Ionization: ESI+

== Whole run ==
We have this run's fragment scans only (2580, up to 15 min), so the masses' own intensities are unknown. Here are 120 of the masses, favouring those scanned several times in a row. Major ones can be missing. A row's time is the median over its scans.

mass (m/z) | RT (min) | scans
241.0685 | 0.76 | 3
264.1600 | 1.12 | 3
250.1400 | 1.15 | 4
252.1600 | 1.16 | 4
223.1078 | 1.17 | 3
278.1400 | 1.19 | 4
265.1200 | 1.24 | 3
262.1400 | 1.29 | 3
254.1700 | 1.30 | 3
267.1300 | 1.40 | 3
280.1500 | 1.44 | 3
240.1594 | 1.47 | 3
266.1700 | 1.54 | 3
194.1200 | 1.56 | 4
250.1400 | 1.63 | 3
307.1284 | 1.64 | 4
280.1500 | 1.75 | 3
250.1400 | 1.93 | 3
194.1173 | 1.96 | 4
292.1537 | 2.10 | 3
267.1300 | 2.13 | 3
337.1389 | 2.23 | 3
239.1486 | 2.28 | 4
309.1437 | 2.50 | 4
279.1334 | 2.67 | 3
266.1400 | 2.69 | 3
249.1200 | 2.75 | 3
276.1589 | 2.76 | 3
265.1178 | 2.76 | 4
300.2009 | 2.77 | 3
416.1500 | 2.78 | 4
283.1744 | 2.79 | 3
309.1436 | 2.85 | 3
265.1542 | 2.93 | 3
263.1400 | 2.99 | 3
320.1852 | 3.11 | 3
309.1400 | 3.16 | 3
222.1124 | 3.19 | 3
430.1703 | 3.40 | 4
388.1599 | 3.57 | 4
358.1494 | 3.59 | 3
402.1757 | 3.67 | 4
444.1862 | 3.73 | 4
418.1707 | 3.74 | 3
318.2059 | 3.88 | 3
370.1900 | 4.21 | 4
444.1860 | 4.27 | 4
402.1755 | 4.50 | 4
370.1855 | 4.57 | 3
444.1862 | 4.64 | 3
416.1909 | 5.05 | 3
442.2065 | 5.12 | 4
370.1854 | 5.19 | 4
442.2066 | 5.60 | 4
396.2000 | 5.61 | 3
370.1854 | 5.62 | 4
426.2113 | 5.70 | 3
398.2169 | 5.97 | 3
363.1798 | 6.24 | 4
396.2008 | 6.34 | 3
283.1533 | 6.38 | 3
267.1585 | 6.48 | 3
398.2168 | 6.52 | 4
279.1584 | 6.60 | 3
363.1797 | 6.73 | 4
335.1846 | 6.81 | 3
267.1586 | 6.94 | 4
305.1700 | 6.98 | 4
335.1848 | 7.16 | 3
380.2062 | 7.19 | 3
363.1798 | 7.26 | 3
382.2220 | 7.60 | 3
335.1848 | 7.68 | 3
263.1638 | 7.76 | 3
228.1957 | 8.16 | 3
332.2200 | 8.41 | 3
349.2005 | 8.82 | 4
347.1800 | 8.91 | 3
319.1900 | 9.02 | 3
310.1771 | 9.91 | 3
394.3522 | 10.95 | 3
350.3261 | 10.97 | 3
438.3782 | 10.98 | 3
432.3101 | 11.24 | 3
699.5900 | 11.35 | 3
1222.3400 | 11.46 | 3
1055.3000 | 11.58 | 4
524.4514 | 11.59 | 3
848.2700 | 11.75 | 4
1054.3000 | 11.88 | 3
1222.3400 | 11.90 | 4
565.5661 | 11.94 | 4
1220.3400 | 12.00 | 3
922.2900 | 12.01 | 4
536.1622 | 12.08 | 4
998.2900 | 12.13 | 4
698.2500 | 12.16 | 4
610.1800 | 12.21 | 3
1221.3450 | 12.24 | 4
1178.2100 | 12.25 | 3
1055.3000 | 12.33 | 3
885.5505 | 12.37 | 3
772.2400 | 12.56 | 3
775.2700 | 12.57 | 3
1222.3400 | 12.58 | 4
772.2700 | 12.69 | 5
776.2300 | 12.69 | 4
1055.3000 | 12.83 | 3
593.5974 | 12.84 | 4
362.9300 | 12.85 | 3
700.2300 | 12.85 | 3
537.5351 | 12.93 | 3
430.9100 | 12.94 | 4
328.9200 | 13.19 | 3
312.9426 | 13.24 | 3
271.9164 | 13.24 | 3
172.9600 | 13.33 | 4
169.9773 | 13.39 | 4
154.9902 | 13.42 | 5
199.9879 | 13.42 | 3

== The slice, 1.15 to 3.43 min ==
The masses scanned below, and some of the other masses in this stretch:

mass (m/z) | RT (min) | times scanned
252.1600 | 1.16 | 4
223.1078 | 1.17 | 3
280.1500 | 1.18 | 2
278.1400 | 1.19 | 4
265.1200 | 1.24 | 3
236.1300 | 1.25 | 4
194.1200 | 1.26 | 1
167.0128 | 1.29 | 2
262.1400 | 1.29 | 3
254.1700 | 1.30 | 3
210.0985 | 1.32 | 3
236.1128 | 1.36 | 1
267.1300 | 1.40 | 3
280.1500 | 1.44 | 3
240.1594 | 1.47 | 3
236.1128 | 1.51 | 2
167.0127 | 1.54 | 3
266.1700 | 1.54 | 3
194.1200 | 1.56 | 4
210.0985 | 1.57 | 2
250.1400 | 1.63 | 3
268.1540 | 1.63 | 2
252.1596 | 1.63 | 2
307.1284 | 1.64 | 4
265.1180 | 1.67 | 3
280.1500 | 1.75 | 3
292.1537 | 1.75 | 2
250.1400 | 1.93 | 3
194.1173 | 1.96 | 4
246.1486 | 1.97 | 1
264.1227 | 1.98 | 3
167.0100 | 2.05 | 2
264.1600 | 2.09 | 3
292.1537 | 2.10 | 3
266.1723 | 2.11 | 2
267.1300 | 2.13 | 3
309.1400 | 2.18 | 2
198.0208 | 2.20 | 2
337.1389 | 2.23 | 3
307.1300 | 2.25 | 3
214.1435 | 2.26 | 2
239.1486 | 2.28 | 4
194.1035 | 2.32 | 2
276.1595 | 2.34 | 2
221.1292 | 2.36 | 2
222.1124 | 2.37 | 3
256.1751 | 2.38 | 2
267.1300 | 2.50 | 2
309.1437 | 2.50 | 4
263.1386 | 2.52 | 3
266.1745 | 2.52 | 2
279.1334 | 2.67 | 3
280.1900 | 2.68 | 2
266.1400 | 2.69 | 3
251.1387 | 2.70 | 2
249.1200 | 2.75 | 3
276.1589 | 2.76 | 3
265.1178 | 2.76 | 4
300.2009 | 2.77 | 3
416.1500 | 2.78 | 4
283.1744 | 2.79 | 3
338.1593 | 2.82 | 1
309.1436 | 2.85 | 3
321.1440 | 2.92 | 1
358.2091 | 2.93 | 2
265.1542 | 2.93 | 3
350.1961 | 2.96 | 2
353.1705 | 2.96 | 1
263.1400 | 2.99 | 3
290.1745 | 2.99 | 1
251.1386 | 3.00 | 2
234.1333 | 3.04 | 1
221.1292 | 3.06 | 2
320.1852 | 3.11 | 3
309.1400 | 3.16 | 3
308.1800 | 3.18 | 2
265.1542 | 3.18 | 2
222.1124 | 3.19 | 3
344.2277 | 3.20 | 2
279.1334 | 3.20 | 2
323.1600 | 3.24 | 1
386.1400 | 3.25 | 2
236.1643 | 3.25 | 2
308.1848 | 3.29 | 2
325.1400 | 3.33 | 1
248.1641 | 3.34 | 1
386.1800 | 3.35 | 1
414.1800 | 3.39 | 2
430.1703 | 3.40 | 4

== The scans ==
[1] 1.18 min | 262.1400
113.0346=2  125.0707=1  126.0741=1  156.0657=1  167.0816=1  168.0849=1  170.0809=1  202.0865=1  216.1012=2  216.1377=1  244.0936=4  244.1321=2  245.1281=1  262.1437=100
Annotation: Fragments with one fitting formula: 170.0809 C8H12NO3+, 156.0657 C7H10NO3+, 125.0707 C6H9N2O+, 113.0346 C4H5N2O2+.

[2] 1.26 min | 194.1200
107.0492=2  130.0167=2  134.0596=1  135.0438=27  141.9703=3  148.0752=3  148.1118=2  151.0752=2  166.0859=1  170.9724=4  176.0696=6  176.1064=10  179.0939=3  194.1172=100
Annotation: C11H16NO2+; most likely C11H15NO2 as [M+H]+. No structure assigned. (p = 0.75).
Fragment ions: 107.0492 = C7H7O+ | 134.0596 = C8H8NO+ | 135.0438 = C8H7O2+ | 148.0752 = C9H10NO+ | 148.1118 = C10H14N+ | 151.0752 = C9H11O2+ | 166.0859 = C9H12NO2+ | 176.1064 = C11H14NO+ | 179.0939 = C10H13NO2+• | 194.1172 = C11H16NO2+ (precursor)

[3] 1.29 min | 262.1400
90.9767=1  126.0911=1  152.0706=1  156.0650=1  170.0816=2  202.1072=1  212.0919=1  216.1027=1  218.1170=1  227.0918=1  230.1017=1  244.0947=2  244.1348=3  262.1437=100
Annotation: Fragments with one fitting formula: 170.0816 C8H12NO3+, 152.0706 C8H10NO2+, 126.0911 C7H12NO+.

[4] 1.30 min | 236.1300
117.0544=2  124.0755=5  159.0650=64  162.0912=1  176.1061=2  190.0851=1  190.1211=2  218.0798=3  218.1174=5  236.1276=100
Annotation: Ion formula probably C13H18NO3+.

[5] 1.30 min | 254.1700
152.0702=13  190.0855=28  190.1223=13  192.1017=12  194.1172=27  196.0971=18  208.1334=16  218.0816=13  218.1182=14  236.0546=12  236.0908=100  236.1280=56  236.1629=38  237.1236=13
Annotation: No confident match or formula.

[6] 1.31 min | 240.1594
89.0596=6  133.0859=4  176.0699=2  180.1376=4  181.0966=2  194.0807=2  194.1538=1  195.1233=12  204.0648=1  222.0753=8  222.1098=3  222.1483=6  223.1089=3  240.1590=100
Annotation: Composition C13H22NO3+; not identified further. A better scan would help confirm this.

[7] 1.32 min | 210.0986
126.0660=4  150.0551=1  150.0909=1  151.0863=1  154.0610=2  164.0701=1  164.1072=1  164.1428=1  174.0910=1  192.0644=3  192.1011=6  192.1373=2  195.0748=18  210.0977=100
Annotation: C8H12N5O2+; most likely C8H11N5O2 as [M+H]+. No structure assigned. (p = 0.87). Class: Imidazopyrimidines.
Candidates for C8H11N5O2 [M+H]+, with the chance of each: 8-Aminocaffeine, Cn1c(=O)c2c(nc(N)n2C)n(C)c1=O (7%) | 8-hydroxy-6-imino-1,3,9-trimethylpurin-2-one, Cn1c(=N)c2nc(O)n(C)c2n(C)c1=O (5%) | 2-amino-6-methoxy-7,9-dimethylpurin-8-one, COc1nc(N)nc2c1n(C)c(=O)n2C (4%) | none of these (84%)
Fragment ions: 126.0660 = C5H8N3O+ | 154.0610 = C6H8N3O2+ | 192.0644 = C8H8N4O2+• | 195.0748 = C7H9N5O2+• | 210.0977 = C8H12N5O2+ (precursor)

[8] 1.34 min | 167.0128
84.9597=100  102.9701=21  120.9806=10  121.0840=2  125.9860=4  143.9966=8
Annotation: Reads as inorganic or metal-containing ion. (p = 0.80)

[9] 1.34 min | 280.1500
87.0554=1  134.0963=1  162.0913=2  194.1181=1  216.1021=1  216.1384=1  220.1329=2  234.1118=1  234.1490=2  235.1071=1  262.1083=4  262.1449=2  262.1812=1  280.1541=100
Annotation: Fragments with one fitting formula: 87.0554 C3H7N2O+.

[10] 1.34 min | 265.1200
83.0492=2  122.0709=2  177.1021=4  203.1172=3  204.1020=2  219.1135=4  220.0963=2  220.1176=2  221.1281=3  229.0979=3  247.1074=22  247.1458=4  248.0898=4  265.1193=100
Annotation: Precursor loses 2 H2O to 229.0979, CH2O2 to 219.1135. Fragments with one fitting formula: 122.0709 C6H8N3+, 83.0492 C5H7O+.

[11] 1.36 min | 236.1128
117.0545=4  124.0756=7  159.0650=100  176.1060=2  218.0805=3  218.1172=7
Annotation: [M+NH4]+ of C9H14O6, probably triacetin, CC(=O)OCC(COC(C)=O)OC(C)=O. (p = 0.82).
Candidates for C9H14O6 [M+NH4]+, with the chance of each: triacetin, CC(=O)OCC(COC(C)=O)OC(C)=O (82%) | 1,1-diacetyloxypropan-2-yl acetate, CC(=O)OC(C)C(OC(C)=O)OC(C)=O (4%) | none of these (14%)
Fragment ions: 159.0650 = C7H11O4+

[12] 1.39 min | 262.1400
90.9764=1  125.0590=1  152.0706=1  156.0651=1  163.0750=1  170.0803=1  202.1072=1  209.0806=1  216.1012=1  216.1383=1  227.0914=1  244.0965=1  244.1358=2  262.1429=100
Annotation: Fragments with one fitting formula: 156.0651 C7H10NO3+, 152.0706 C8H10NO2+.

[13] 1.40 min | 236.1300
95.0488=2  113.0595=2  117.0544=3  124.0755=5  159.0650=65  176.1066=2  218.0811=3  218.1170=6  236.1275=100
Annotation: Ion formula probably C13H18NO3+.

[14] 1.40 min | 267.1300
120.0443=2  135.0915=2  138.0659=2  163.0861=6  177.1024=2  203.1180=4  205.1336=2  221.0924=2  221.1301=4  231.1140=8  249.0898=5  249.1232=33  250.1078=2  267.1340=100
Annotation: Reads as calcium adduct ion (CaC10H27O3S+). (p = 0.51)

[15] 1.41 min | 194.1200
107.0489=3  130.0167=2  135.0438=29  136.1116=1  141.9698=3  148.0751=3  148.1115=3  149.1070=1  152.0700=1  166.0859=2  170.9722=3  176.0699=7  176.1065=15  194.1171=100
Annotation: C11H16NO2+; most likely C11H15NO2 as [M+H]+. No structure assigned. (p = 0.83).
Fragment ions: 107.0489 = C7H7O+ | 135.0438 = C8H7O2+ | 148.0751 = C9H10NO+ | 148.1115 = C10H14N+ | 152.0700 = C8H10NO2+ | 166.0859 = C9H12NO2+ | 176.1065 = C11H14NO+ | 194.1171 = C11H16NO2+ (precursor)

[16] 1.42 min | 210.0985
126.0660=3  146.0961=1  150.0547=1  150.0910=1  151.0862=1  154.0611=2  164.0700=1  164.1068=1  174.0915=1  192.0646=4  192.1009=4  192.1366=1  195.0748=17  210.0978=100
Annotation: C8H12N5O2+; most likely C8H11N5O2 as [M+H]+. No structure assigned. (p = 0.87). Class: Imidazopyrimidines.
Candidates for C8H11N5O2 [M+H]+, with the chance of each: 8-Aminocaffeine, Cn1c(=O)c2c(nc(N)n2C)n(C)c1=O (7%) | 8-hydroxy-6-imino-1,3,9-trimethylpurin-2-one, Cn1c(=N)c2nc(O)n(C)c2n(C)c1=O (5%) | 2-amino-6-methoxy-7,9-dimethylpurin-8-one, COc1nc(N)nc2c1n(C)c(=O)n2C (4%) | none of these (84%)
Fragment ions: 126.0660 = C5H8N3O+ | 154.0611 = C6H8N3O2+ | 192.0646 = C8H8N4O2+• | 195.0748 = C7H9N5O2+• | 210.0978 = C8H12N5O2+ (precursor)

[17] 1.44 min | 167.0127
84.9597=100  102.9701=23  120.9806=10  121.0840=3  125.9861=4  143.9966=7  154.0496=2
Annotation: Reads as inorganic or metal-containing ion. (p = 0.80)

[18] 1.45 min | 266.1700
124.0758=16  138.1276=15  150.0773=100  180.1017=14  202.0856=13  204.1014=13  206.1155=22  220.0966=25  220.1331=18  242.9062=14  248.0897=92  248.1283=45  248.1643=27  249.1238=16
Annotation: Fragments with one fitting formula: 138.1276 C9H16N+.

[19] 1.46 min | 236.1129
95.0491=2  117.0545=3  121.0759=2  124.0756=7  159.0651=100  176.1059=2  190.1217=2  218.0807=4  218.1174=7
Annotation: [M+NH4]+ of C9H14O6, probably triacetin, CC(=O)OCC(COC(C)=O)OC(C)=O. (p = 0.81).
Candidates for C9H14O6 [M+NH4]+, with the chance of each: triacetin, CC(=O)OCC(COC(C)=O)OC(C)=O (81%) | 1,1-diacetyloxypropan-2-yl acetate, CC(=O)OC(C)C(OC(C)=O)OC(C)=O (4%) | none of these (15%)
Fragment ions: 159.0651 = C7H11O4+

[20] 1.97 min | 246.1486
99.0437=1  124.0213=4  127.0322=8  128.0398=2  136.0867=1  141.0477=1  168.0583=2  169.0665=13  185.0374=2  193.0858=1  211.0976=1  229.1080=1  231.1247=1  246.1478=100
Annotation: Fragments with one fitting formula: 99.0437 C5H7O2+.

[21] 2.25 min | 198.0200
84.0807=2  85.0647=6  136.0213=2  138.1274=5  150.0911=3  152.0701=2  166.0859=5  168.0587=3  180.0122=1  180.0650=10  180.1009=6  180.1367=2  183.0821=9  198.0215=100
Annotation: No confident match or formula.

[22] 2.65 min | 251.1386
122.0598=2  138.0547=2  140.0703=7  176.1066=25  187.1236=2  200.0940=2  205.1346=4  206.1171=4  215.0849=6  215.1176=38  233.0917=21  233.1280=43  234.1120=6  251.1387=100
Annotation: Composition C13H19N2O3+; not identified further. (p = 0.99).
Fragment ions: 122.0598 = C7H8NO+ | 140.0703 = C7H10NO2+ | 176.1066 = C11H14NO+ | 206.1171 = C12H16NO2+ | 215.1176 = C13H15N2O+ | 233.1280 = C13H17N2O2+ | 234.1120 = C13H16NO3+ | 251.1387 = C13H19N2O3+ (precursor)

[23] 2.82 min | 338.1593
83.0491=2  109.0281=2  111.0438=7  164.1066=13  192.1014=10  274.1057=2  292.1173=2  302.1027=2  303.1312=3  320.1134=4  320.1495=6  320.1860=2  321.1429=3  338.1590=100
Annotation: Ion formula probably C17H24NO6+. (p = 0.68).
Fragment ions: 83.0491 = C5H7O+ | 109.0281 = C6H5O2+ | 111.0438 = C6H7O2+ | 164.1066 = C10H14NO+ | 192.1014 = C11H14NO2+ | 274.1057 = C15H16NO4+ | 292.1173 = C15H18NO5+ | 320.1495 = C17H22NO5+ | 338.1590 = C17H24NO6+ (precursor)

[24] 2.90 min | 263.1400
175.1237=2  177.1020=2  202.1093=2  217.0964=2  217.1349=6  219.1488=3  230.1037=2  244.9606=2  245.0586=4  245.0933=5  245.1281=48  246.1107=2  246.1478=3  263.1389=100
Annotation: Composition C14H19N2O3+; not identified further. (p = 0.97).
Fragment ions: 219.1488 = C13H19N2O+ | 245.1281 = C14H17N2O2+ | 263.1389 = C14H19N2O3+ (precursor)

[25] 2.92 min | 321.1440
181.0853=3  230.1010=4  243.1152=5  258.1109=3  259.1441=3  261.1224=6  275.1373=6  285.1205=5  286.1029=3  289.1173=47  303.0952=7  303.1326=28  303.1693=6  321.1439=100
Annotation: Composition C16H21N2O5+; not identified further. (p = 1.00).
Fragment ions: 181.0853 = C10H13O3+ | 230.1010 = C10H16NO5+ | 258.1109 = C15H16NO3+ | 259.1441 = C15H19N2O2+ | 261.1224 = C14H17N2O3+ | 275.1373 = C15H19N2O3+ | 289.1173 = C15H17N2O4+ | 303.1326 = C16H19N2O4+ | 321.1439 = C16H21N2O5+ (precursor)

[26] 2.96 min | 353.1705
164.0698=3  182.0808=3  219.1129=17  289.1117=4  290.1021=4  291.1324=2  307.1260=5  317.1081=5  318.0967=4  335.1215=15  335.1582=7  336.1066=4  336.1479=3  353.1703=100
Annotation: No confident match or formula.

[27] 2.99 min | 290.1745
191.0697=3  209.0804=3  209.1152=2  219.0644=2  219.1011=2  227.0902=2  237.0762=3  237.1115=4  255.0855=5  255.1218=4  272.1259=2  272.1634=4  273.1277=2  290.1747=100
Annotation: Reads as calcium adduct ion (CaC11H28N3O3+). (p = 0.52)

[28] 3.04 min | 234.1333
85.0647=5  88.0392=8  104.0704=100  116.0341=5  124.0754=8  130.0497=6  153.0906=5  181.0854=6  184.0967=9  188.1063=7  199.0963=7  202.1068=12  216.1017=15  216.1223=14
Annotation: C10H20NO5+; most likely C10H19NO5 as [M+H]+. No structure assigned. (p = 0.94).
Fragment ions: 85.0647 = C5H9O+ | 88.0392 = C3H6NO2+ | 104.0704 = C4H10NO2+ | 116.0341 = C4H6NO3+ | 124.0754 = C7H10NO+ | 130.0497 = C5H8NO3+ | 153.0906 = C9H13O2+ | 181.0854 = C10H13O3+ | 184.0967 = C9H14NO3+ | 199.0963 = C10H15O4+ | 202.1068 = C9H16NO4+ | 216.1223 = C10H18NO4+

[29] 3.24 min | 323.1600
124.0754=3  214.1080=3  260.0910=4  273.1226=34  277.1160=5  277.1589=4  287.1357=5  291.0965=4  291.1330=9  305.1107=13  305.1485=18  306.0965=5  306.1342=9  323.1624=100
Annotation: Precursor loses NH3 to 306.1342, H2O to 305.1485, CH4O to 291.1330. Fragments with one fitting formula: 124.0754 C7H10NO+.

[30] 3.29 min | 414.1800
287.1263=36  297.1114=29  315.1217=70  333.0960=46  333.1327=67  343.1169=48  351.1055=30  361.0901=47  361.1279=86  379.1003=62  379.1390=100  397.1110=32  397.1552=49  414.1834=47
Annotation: Reads as metal adduct ion. (p = 0.75)

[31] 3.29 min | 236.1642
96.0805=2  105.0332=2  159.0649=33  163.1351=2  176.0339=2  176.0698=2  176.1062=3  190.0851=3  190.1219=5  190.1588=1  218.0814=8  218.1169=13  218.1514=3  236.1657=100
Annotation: Precursor loses C2H6O to 190.1219. Fragments with one fitting formula: 96.0805 C6H10N+.

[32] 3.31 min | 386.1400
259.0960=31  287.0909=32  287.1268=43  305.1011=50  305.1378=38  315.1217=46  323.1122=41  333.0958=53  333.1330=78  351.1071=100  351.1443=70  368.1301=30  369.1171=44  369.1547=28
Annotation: Precursor loses H2O to 368.1301.

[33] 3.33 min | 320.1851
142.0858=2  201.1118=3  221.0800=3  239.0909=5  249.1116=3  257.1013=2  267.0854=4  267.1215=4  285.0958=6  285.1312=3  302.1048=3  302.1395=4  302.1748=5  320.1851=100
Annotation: Ion formula probably C18H26NO4+. (p = 0.72).
Fragment ions: 142.0858 = C7H12NO2+ | 201.1118 = C10H17O4+ | 221.0800 = C12H13O4+ | 249.1116 = C14H17O4+ | 302.1748 = C18H24NO3+ | 320.1851 = C18H26NO4+ (precursor)

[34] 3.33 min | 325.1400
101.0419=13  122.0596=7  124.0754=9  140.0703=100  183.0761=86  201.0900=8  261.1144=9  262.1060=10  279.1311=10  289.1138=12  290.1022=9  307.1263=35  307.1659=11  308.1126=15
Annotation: Ion formula probably C15H21N2O6+. A better scan would help confirm this. (p = 0.75).
Fragment ions: 122.0596 = C7H8NO+ | 124.0754 = C7H10NO+ | 140.0703 = C7H10NO2+ | 183.0761 = C8H11N2O3+ | 201.0900 = C13H13O2+ | 262.1060 = C14H16NO4+ | 290.1022 = C15H16NO5+ | 308.1126 = C15H18NO6+

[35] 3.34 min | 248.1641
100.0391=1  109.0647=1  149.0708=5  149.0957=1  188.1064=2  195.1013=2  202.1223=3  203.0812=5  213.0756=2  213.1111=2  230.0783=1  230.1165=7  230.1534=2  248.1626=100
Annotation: C15H22NO2+; most likely C15H21NO2 as [M+H]+. No structure assigned.

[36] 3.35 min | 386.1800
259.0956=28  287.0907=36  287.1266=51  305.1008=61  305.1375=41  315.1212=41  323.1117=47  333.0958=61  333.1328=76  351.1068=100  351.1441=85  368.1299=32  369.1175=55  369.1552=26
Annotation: C18H28NO8+; most likely C18H24O8 as [M+NH4]+. No structure assigned. (p = 0.99).
Fragment ions: 259.0956 = C15H15O4+ | 287.0907 = C16H15O5+ | 287.1266 = C17H19O4+ | 305.1008 = C16H17O6+ | 305.1375 = C17H21O5+ | 315.1212 = C18H19O5+ | 323.1117 = C16H19O7+ | 333.1328 = C18H21O6+ | 351.1441 = C18H23O7+ | 369.1552 = C18H25O8+

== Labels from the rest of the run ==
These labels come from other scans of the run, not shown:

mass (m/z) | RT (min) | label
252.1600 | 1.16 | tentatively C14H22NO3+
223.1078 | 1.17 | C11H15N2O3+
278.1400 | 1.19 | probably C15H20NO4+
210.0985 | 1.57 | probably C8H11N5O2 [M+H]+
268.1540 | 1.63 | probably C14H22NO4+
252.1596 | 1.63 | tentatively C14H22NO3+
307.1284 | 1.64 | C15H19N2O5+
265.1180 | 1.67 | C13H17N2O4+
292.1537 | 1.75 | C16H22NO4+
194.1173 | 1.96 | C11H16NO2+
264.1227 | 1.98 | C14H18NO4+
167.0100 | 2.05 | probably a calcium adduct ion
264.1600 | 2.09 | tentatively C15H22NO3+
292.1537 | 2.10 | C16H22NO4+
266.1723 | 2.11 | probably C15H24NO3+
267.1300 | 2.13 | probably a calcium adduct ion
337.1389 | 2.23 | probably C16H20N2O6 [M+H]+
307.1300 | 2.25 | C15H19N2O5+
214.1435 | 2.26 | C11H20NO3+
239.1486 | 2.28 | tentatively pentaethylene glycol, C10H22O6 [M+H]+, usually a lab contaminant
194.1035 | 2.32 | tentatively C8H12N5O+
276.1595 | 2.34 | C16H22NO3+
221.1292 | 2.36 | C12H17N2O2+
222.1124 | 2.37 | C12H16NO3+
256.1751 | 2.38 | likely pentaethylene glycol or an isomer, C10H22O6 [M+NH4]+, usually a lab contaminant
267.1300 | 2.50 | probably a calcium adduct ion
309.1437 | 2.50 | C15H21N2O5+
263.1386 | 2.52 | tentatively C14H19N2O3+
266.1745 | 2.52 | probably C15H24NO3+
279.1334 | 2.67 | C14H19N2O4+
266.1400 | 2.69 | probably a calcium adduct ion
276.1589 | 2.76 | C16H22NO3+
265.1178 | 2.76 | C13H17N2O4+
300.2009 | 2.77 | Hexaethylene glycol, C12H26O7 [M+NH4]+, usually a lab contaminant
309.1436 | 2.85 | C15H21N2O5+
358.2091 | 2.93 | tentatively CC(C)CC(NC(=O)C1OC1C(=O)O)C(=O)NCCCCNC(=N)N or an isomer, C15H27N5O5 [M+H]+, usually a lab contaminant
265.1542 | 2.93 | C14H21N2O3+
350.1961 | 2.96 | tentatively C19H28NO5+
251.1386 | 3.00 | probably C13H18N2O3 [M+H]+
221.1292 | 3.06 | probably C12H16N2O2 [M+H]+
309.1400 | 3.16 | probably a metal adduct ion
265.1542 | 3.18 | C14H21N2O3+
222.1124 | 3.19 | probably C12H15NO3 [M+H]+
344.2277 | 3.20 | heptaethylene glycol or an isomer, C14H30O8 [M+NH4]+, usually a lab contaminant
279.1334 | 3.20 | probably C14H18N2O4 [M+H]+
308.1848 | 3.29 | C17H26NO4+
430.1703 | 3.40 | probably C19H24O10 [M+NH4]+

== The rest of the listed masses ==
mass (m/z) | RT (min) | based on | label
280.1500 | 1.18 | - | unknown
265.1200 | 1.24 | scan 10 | unknown
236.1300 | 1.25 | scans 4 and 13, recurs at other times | tentatively C13H18NO3+ (perhaps background, or a peak's tail)
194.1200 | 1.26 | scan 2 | probably C11H15NO2 [M+H]+
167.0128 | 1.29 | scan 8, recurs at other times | probably an inorganic or metal-containing ion (perhaps background, or a peak's tail)
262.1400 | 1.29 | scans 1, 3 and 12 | unknown
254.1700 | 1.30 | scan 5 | unknown
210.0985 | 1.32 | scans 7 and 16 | probably C8H11N5O2 [M+H]+
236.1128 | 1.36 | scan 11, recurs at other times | likely triacetin, C9H14O6 [M+NH4]+ (perhaps background, or a peak's tail)
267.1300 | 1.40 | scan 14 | probably a calcium adduct ion
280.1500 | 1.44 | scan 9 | unknown
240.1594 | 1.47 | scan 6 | probably C13H22NO3+
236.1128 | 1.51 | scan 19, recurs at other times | likely triacetin, C9H14O6 [M+NH4]+ (perhaps background, or a peak's tail)
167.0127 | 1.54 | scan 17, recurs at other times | probably an inorganic or metal-containing ion (perhaps background, or a peak's tail)
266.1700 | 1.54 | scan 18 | unknown
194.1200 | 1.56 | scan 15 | probably C11H15NO2 [M+H]+
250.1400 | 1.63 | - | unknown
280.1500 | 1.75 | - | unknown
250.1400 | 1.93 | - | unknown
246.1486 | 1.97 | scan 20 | unknown
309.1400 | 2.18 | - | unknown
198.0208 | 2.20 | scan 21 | unknown
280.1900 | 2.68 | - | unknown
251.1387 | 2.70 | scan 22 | C13H19N2O3+
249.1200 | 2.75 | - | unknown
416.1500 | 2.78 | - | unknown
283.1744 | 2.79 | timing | probably [M+H]+ of the molecule that gives 300.2009 (Hexaethylene glycol), usually a lab contaminant
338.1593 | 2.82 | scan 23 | tentatively C17H24NO6+
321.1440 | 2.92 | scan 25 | C16H21N2O5+
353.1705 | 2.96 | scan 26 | unknown
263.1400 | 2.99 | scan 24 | C14H19N2O3+
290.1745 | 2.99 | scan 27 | probably a calcium adduct ion
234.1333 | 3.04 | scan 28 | probably C10H19NO5 [M+H]+
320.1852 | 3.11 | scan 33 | tentatively C18H26NO4+
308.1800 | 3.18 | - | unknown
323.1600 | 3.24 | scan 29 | unknown
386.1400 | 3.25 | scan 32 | unknown
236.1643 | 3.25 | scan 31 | unknown
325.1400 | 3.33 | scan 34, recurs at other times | tentatively C15H21N2O6+ (perhaps background, or a peak's tail)
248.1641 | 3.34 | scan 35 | probably C15H21NO2 [M+H]+
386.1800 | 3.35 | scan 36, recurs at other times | probably C18H24O8 [M+NH4]+ (perhaps background, or a peak's tail)
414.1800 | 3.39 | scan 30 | probably a metal adduct ion

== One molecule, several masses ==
- At 2.77 min, 2 masses probably come from one molecule, Hexaethylene glycol (C12H26O7), usually a lab contaminant: 300.2009 [M+NH4]+ and 283.1744 [M+H]+.